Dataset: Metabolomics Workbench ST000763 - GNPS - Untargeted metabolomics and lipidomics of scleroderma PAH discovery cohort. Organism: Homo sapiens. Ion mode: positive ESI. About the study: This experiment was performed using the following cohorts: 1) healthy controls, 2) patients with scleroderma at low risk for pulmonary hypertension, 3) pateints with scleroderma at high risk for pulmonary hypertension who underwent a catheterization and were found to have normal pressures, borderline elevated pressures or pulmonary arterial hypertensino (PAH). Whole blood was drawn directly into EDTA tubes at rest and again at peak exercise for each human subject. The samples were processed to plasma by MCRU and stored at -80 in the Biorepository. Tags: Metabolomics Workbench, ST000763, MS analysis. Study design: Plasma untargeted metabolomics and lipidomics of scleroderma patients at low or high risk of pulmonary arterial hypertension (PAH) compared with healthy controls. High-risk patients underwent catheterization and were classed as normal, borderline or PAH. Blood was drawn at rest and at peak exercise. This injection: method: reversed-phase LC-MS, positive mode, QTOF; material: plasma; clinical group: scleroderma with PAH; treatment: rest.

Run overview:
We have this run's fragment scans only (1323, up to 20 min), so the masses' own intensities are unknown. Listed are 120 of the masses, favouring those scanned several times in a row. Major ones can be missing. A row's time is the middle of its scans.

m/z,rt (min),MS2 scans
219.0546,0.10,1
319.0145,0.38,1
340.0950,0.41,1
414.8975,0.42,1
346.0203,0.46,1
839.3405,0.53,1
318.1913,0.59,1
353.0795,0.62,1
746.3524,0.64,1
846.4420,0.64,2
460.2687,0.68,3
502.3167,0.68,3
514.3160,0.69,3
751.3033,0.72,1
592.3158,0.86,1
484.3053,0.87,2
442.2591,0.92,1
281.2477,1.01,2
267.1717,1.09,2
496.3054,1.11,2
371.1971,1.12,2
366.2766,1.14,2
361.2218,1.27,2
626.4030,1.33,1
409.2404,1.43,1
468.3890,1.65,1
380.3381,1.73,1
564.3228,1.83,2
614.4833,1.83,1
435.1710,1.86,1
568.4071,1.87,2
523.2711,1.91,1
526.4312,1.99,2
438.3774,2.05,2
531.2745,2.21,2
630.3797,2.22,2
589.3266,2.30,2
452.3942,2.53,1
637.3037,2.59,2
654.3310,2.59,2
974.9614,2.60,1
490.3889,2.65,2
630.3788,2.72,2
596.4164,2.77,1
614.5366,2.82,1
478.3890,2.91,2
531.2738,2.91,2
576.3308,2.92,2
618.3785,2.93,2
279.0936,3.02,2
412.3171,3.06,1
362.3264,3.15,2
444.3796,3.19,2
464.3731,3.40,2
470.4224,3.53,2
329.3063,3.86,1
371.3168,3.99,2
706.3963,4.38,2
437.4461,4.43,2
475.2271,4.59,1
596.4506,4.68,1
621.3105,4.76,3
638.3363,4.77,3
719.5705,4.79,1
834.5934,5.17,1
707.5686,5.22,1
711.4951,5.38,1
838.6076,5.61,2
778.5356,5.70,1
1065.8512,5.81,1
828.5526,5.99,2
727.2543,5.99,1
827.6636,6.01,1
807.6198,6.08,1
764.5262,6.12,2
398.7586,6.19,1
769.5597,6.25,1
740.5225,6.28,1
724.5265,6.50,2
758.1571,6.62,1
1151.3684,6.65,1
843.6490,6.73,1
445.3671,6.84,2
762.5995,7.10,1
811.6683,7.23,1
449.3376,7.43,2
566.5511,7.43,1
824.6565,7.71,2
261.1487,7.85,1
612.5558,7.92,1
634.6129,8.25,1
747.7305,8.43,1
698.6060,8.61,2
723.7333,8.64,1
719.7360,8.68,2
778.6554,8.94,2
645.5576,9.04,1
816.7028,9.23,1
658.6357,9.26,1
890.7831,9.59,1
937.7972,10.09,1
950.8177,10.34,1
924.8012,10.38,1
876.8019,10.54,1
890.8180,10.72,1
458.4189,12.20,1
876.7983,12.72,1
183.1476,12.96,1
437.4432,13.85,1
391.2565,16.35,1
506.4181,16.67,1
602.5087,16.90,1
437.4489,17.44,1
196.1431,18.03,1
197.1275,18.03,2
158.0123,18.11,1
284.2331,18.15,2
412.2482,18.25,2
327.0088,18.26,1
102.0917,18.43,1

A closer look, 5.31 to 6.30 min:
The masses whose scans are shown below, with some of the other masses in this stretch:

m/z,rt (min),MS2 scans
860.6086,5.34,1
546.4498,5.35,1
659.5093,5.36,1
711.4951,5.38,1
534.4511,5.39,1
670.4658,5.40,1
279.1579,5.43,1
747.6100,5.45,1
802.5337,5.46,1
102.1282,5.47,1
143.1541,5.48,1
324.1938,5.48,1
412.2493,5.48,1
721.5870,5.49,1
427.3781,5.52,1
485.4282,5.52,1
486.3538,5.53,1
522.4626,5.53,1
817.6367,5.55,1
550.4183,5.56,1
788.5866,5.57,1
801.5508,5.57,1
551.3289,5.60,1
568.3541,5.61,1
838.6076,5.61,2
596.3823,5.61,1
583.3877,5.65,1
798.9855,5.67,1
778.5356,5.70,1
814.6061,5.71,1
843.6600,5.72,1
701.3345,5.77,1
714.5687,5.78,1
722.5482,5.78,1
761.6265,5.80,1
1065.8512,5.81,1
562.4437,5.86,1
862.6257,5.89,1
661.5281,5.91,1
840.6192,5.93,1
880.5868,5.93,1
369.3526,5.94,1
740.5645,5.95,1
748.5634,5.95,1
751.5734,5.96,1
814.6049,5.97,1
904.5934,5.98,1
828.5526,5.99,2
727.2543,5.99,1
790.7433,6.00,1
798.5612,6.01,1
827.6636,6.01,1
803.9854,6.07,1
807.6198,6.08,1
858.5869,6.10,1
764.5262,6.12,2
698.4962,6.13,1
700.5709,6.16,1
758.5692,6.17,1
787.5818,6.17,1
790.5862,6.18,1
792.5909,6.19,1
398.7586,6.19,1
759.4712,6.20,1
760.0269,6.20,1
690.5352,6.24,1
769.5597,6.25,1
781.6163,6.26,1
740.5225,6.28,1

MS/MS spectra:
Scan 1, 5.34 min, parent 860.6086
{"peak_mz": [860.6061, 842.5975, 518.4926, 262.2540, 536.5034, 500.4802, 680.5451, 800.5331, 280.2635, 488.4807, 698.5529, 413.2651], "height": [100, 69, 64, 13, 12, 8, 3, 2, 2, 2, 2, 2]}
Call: Losses from the precursor: H2O to 842.5975, C12H20O10 to 536.5034. Tentatively the lipid Hex2Cer 34:2;O2 (C46H85NO13, [M+H]+). (p = 0.82)

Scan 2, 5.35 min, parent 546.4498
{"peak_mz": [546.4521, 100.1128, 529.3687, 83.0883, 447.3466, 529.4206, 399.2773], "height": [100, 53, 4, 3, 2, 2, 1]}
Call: Tentative composition C34H60NO4+. A better scan would help confirm this. (p = 0.59)

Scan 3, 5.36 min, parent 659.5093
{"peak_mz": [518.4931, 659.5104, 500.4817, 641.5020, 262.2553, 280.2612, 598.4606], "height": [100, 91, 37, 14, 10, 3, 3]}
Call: Losses from the precursor: H2O to 641.5020, C2H8NO4P to 518.4931. Tentatively the lipid PE-Cer 34:2;O2 (C36H71N2O6P, [M+H]+). (p = 0.52)

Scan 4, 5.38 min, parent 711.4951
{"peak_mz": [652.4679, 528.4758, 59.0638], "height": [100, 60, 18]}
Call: Tentative composition C42H67N2O7+. This ion alone may not settle the call. (p = 0.82)

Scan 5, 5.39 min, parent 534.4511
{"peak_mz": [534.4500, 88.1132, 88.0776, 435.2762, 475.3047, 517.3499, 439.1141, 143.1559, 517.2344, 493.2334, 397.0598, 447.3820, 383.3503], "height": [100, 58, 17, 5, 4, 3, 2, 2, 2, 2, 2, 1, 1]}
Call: Tentative composition C33H60NO4+. A better scan would help confirm this. (p = 0.80)

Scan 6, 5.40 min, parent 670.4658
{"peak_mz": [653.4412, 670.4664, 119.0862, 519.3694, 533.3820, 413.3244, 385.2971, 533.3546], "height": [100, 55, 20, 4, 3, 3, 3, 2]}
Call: Losses from the precursor: NH3 to 653.4412. Ion C40H64NO7+, likely [M+NH4]+ of C40H60O7; structure open. (p = 0.79)

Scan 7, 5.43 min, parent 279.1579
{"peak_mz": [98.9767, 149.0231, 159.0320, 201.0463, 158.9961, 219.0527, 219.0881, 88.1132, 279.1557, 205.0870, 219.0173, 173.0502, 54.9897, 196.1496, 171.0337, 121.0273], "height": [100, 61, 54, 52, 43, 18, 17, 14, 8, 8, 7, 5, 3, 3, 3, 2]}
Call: Tentative composition C16H23O4+. Possibly formed in the source. Some main peaks are unassigned, so the spectrum may be mixed.

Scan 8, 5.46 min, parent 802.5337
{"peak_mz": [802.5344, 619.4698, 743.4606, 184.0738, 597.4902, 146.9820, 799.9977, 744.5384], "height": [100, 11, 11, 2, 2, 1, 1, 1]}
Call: Losses from the precursor: C3H9N to 743.4606. Likely the lipid PC 36:5 (C44H78NO8P, [M+Na]+). (p = 0.86)

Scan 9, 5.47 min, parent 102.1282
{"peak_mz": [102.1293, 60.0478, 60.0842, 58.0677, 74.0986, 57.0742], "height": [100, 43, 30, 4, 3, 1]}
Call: Tentative composition C6H16N+. Possibly formed in the source.

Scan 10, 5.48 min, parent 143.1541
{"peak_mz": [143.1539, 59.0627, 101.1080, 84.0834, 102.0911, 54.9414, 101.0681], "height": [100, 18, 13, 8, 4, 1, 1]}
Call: Losses from the precursor: C3H6 to 101.1080. Ion C8H19N2+, likely [M+H]+ of C8H18N2; structure open.

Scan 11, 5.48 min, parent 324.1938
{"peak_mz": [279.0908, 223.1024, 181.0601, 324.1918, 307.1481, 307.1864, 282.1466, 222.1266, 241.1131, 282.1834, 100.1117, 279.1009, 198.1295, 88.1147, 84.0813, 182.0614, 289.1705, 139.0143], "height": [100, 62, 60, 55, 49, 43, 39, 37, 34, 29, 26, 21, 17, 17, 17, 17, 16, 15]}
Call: Losses from the precursor: C2H2O to 282.1834, C3H6 to 282.1466. Small ions: 100.1117 C6H14N+, 84.0813 C5H10N+. Often a marker: 84.0813 (lysine or pipecolate immonium); isomers are possible.

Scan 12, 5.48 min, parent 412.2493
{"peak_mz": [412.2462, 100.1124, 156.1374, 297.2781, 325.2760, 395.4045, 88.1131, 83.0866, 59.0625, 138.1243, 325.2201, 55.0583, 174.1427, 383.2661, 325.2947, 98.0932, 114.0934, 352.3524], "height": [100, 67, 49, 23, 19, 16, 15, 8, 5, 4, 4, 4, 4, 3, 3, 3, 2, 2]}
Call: Small ions: 100.1124 C6H14N+, 88.1131 C5H14N+, 83.0866 C6H11+.

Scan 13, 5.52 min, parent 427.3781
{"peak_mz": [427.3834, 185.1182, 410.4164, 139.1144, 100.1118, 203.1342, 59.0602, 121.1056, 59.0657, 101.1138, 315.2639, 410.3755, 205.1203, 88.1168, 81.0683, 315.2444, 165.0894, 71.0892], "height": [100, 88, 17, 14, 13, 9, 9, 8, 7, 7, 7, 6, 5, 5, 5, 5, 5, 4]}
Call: Small ions: 100.1118 C6H14N+, 59.0602 C2H7N2+.

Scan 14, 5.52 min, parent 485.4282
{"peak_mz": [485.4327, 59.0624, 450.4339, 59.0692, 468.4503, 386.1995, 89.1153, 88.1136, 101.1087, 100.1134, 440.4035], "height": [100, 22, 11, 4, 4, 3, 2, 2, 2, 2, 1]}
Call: Small ions: 101.1087 C5H13N2+, 100.1134 C6H14N+.

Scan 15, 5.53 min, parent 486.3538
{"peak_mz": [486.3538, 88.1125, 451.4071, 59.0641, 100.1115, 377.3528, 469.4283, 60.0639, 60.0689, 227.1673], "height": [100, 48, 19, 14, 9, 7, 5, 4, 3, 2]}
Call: Small ions: 100.1115 C6H14N+, 88.1125 C5H14N+.

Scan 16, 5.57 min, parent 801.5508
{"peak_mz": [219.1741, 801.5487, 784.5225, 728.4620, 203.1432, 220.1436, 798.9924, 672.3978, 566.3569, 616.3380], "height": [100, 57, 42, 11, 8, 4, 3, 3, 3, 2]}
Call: [M+NH4]+ of C48H69N3O6; best candidate, uncertain: Irganox 3114, CC(C)(C)c1cc(Cn2c(=O)n(Cc3cc(C(C)(C)C)c(O)c(C(C)(C)C)c3)c(=O)n(Cc3cc(C(C)(C)C)c(O)c(C(C)(C)C)c3)c2=O)cc(C(C)(C)C)c1O. (p = 0.66). Likely class: Benzene and substituted derivatives.
Structure candidates for C48H69N3O6 [M+NH4]+, most likely first:
Irganox 3114, CC(C)(C)c1cc(Cn2c(=O)n(Cc3cc(C(C)(C)C)c(O)c(C(C)(C)C)c3)c(=O)n(Cc3cc(C(C)(C)C)c(O)c(C(C)(C)C)c3)c2=O)cc(C(C)(C)C)c1O (66%)
other (34%)

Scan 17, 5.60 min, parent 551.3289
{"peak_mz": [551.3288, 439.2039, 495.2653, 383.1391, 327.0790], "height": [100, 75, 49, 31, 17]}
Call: Losses from the precursor: C4H8 to 495.2653. [M+H]+ of C34H47O4P; best candidate, uncertain: bis(2,4-ditert-butylphenyl) phenyl phosphate, CC(C)(C)c1ccc(OP(=O)(Oc2ccccc2)Oc2ccc(C(C)(C)C)cc2C(C)(C)C)c(C(C)(C)C)c1. (p = 0.55). Likely class: Organic phosphoric acids and derivatives.
Structure candidates for C34H47O4P [M+H]+, most likely first:
bis(2,4-ditert-butylphenyl) phenyl phosphate, CC(C)(C)c1ccc(OP(=O)(Oc2ccccc2)Oc2ccc(C(C)(C)C)cc2C(C)(C)C)c(C(C)(C)C)c1 (55%)
other (45%)

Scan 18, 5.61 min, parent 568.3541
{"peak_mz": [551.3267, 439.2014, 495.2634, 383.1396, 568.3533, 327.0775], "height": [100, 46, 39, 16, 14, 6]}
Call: Appears at about the same time as scan 17, and the two masses fit one molecule, C34H47O4P, as [M+H]+ there and [M+NH4]+ here. So this ion is probably C34H51NO4P+.
Structure candidates for C34H47O4P [M+NH4]+, most likely first:
bis(2,4-ditert-butylphenyl) phenyl phosphate, CC(C)(C)c1ccc(OP(=O)(Oc2ccccc2)Oc2ccc(C(C)(C)C)cc2C(C)(C)C)c(C(C)(C)C)c1 (22%)
CC(C)(C)c1ccc(OP(=O)(Oc2ccc(C(C)(C)C)cc2)Oc2ccc(C(C)(C)C)cc2C(C)(C)C)cc1 (in silico) (12%)
other (66%)

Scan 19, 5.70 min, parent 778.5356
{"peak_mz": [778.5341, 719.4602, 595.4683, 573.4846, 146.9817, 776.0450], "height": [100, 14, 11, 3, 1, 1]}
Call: Tentative composition C42H78NNaO8P+. (p = 0.51)

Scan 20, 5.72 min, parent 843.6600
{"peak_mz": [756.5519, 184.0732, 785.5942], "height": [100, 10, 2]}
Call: Ion C47H92N2O8P+, likely [M+NH4]+ of C47H88NO8P; structure open. (p = 0.82)

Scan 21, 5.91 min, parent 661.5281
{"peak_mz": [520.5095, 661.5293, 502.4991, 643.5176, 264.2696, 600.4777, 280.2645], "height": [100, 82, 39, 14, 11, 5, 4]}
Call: Losses from the precursor: H2O to 643.5176, C2H8NO4P to 520.5095. Likely the lipid PE-Cer 34:1;O2 (C36H73N2O6P, [M+H]+). (p = 0.73)

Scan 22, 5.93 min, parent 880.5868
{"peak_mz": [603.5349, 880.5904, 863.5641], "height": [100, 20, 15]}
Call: Losses from the precursor: NH3 to 863.5641. Ion C45H87NO13P+, likely [M+NH4]+ of C45H83O13P; structure open. (p = 1.00) Likely class: Glycerophospholipids.

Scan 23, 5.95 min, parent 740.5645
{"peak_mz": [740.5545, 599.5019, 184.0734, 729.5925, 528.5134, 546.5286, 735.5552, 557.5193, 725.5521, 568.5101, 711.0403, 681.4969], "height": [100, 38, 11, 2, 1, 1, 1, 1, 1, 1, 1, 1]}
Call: Tentative composition C42H79NO7P+. A better scan would help confirm this. (p = 0.58)

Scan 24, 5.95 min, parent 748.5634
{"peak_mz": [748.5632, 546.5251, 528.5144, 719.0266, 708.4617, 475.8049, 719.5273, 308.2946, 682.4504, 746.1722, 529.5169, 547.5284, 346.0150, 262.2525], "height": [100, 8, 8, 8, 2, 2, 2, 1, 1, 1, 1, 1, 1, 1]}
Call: Tentatively the lipid PC O-36:5 (C44H80NO7P, [M+H-H2O]+). A better scan would help confirm this. (p = 0.67)

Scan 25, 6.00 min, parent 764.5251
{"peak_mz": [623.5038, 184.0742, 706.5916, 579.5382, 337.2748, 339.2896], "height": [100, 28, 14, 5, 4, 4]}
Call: Tentative composition C43H75NO8P+. A better scan would help confirm this.

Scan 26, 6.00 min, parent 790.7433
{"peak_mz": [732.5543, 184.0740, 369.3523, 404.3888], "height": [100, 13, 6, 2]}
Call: Tentative composition C54H96NO2+. Some main peaks are unassigned, so the spectrum may be mixed.

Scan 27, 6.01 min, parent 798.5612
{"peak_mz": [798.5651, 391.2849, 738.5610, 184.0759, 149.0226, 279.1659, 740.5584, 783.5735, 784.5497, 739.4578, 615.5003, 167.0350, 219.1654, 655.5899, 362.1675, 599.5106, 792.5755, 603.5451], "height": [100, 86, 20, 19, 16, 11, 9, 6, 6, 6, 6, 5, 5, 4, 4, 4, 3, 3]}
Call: Tentatively the lipid PC 36:4;O (C44H80NO9P, [M+H]+). A better scan would help confirm this. (p = 0.68)

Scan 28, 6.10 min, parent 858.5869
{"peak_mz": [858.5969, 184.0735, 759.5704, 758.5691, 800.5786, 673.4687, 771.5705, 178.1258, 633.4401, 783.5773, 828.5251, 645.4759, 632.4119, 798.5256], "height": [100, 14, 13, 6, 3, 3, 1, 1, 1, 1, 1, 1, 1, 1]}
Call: Tentative composition C46H85NO11P+. (p = 0.66).
Structure candidates for C46H84NO11P [M+H]+, most likely first:
CCCCCCCCCCCCCCCCCC(=O)OCC(COP(=O)([O-])OCC[N+](C)(C)C)OC(=O)CCCC=CCC1C2CC(OO2)C1C=CC(O)CCCCC (8%)
CCCCCCCCC=CCCCCCCCCOCC(COP(=O)([O-])OCC[N+](C)(C)C)OC(=O)CCCC=CCC1C2CC(OO2)C1C=CC(CCCCC)OO (3%)
other (89%)

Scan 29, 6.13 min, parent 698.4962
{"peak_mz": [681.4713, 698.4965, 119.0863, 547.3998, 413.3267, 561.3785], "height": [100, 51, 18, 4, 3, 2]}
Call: Losses from the precursor: NH3 to 681.4713. Tentative composition C42H68NO7+. (p = 0.58).
Structure candidates for C42H64O7 [M+NH4]+, most likely first:
CCCCCCCCCCCCCCCCCC(=O)OCC(O)C1OC(c2ccc(C)c(C)c2)OC2COC(c3ccc(C)c(C)c3)OC21 (14%)
other (86%)

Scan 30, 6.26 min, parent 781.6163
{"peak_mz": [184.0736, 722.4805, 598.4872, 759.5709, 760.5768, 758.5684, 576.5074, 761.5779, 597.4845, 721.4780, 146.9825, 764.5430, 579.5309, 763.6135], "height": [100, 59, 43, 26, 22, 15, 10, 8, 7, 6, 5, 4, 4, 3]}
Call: Tentatively the lipid SM 40:4;O2 (C45H85N2O6P, [M+H]+). (p = 0.59)

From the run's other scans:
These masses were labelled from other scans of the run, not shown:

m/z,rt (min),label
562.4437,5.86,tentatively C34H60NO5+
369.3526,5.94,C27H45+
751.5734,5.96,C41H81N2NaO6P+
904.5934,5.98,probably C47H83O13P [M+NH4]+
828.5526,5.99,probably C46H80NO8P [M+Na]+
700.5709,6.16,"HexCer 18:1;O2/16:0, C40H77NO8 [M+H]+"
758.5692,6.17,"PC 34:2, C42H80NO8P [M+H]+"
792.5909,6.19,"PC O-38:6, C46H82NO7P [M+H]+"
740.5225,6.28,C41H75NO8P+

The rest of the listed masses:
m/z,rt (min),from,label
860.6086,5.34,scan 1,"tentatively Hex2Cer 34:2;O2, C46H85NO13 [M+H]+"
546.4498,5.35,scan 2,tentatively C34H60NO4+
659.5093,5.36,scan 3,"tentatively PE-Cer 34:2;O2, C36H71N2O6P [M+H]+"
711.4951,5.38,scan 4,tentatively C42H67N2O7+
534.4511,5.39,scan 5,tentatively C33H60NO4+
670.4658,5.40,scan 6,probably C40H60O7 [M+NH4]+
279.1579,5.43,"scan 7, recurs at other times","tentatively C16H23O4+ (the spectrum may be mixed) (perhaps background, or a peak's tail)"
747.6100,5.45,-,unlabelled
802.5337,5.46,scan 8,"likely PC 36:5, C44H78NO8P [M+Na]+"
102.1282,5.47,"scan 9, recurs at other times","tentatively C6H16N+ (perhaps background, or a peak's tail)"
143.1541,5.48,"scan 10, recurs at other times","probably C8H18N2 [M+H]+ (perhaps background, or a peak's tail)"
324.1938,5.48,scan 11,unlabelled
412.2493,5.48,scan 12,unlabelled
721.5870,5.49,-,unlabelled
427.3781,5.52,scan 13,unlabelled
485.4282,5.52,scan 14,unlabelled
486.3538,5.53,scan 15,unlabelled
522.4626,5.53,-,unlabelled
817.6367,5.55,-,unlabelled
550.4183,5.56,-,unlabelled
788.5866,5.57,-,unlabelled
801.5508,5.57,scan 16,"tentatively Irganox 3114, C48H69N3O6 [M+NH4]+, usually a lab contaminant"
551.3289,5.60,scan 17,"tentatively bis(2,4-ditert-butylphenyl) phenyl phosphate, C34H47O4P [M+H]+, usually a lab contaminant"
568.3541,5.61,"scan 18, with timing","probably [M+NH4]+ of the molecule that gives 551.3289 (tentatively bis(2,4-ditert-butylphenyl) phenyl phosphate), usually a lab contaminant"
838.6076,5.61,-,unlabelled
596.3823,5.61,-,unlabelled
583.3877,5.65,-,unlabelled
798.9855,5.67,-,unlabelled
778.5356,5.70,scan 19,tentatively C42H78NNaO8P+
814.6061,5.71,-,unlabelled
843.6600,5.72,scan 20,probably C47H88NO8P [M+NH4]+
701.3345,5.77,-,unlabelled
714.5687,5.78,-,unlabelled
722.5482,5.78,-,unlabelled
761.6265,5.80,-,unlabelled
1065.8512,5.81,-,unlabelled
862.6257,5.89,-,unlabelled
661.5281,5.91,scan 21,"likely PE-Cer 34:1;O2, C36H73N2O6P [M+H]+"
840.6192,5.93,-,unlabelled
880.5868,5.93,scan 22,probably C45H83O13P [M+NH4]+
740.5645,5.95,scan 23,tentatively C42H79NO7P+
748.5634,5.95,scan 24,"tentatively PC O-36:5, C44H80NO7P [M+H-H2O]+"
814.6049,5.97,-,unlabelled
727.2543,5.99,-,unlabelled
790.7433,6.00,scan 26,tentatively C54H96NO2+ (the spectrum may be mixed)
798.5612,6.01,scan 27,"tentatively PC 36:4;O, C44H80NO9P [M+H]+"
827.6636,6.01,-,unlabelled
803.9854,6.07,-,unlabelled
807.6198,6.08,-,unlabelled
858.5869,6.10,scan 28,tentatively C46H85NO11P+
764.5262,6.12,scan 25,tentatively C43H75NO8P+
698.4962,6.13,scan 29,tentatively C42H68NO7+
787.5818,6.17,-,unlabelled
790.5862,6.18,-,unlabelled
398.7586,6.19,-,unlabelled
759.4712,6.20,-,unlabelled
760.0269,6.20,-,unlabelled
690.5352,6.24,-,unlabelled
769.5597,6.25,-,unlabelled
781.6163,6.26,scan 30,"tentatively SM 40:4;O2, C45H85N2O6P [M+H]+"

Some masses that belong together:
- At 5.60 min, 2 masses probably come from one molecule, tentatively bis(2,4-ditert-butylphenyl) phenyl phosphate (C34H47O4P), usually a lab contaminant: 551.3289 [M+H]+ and 568.3541 [M+NH4]+.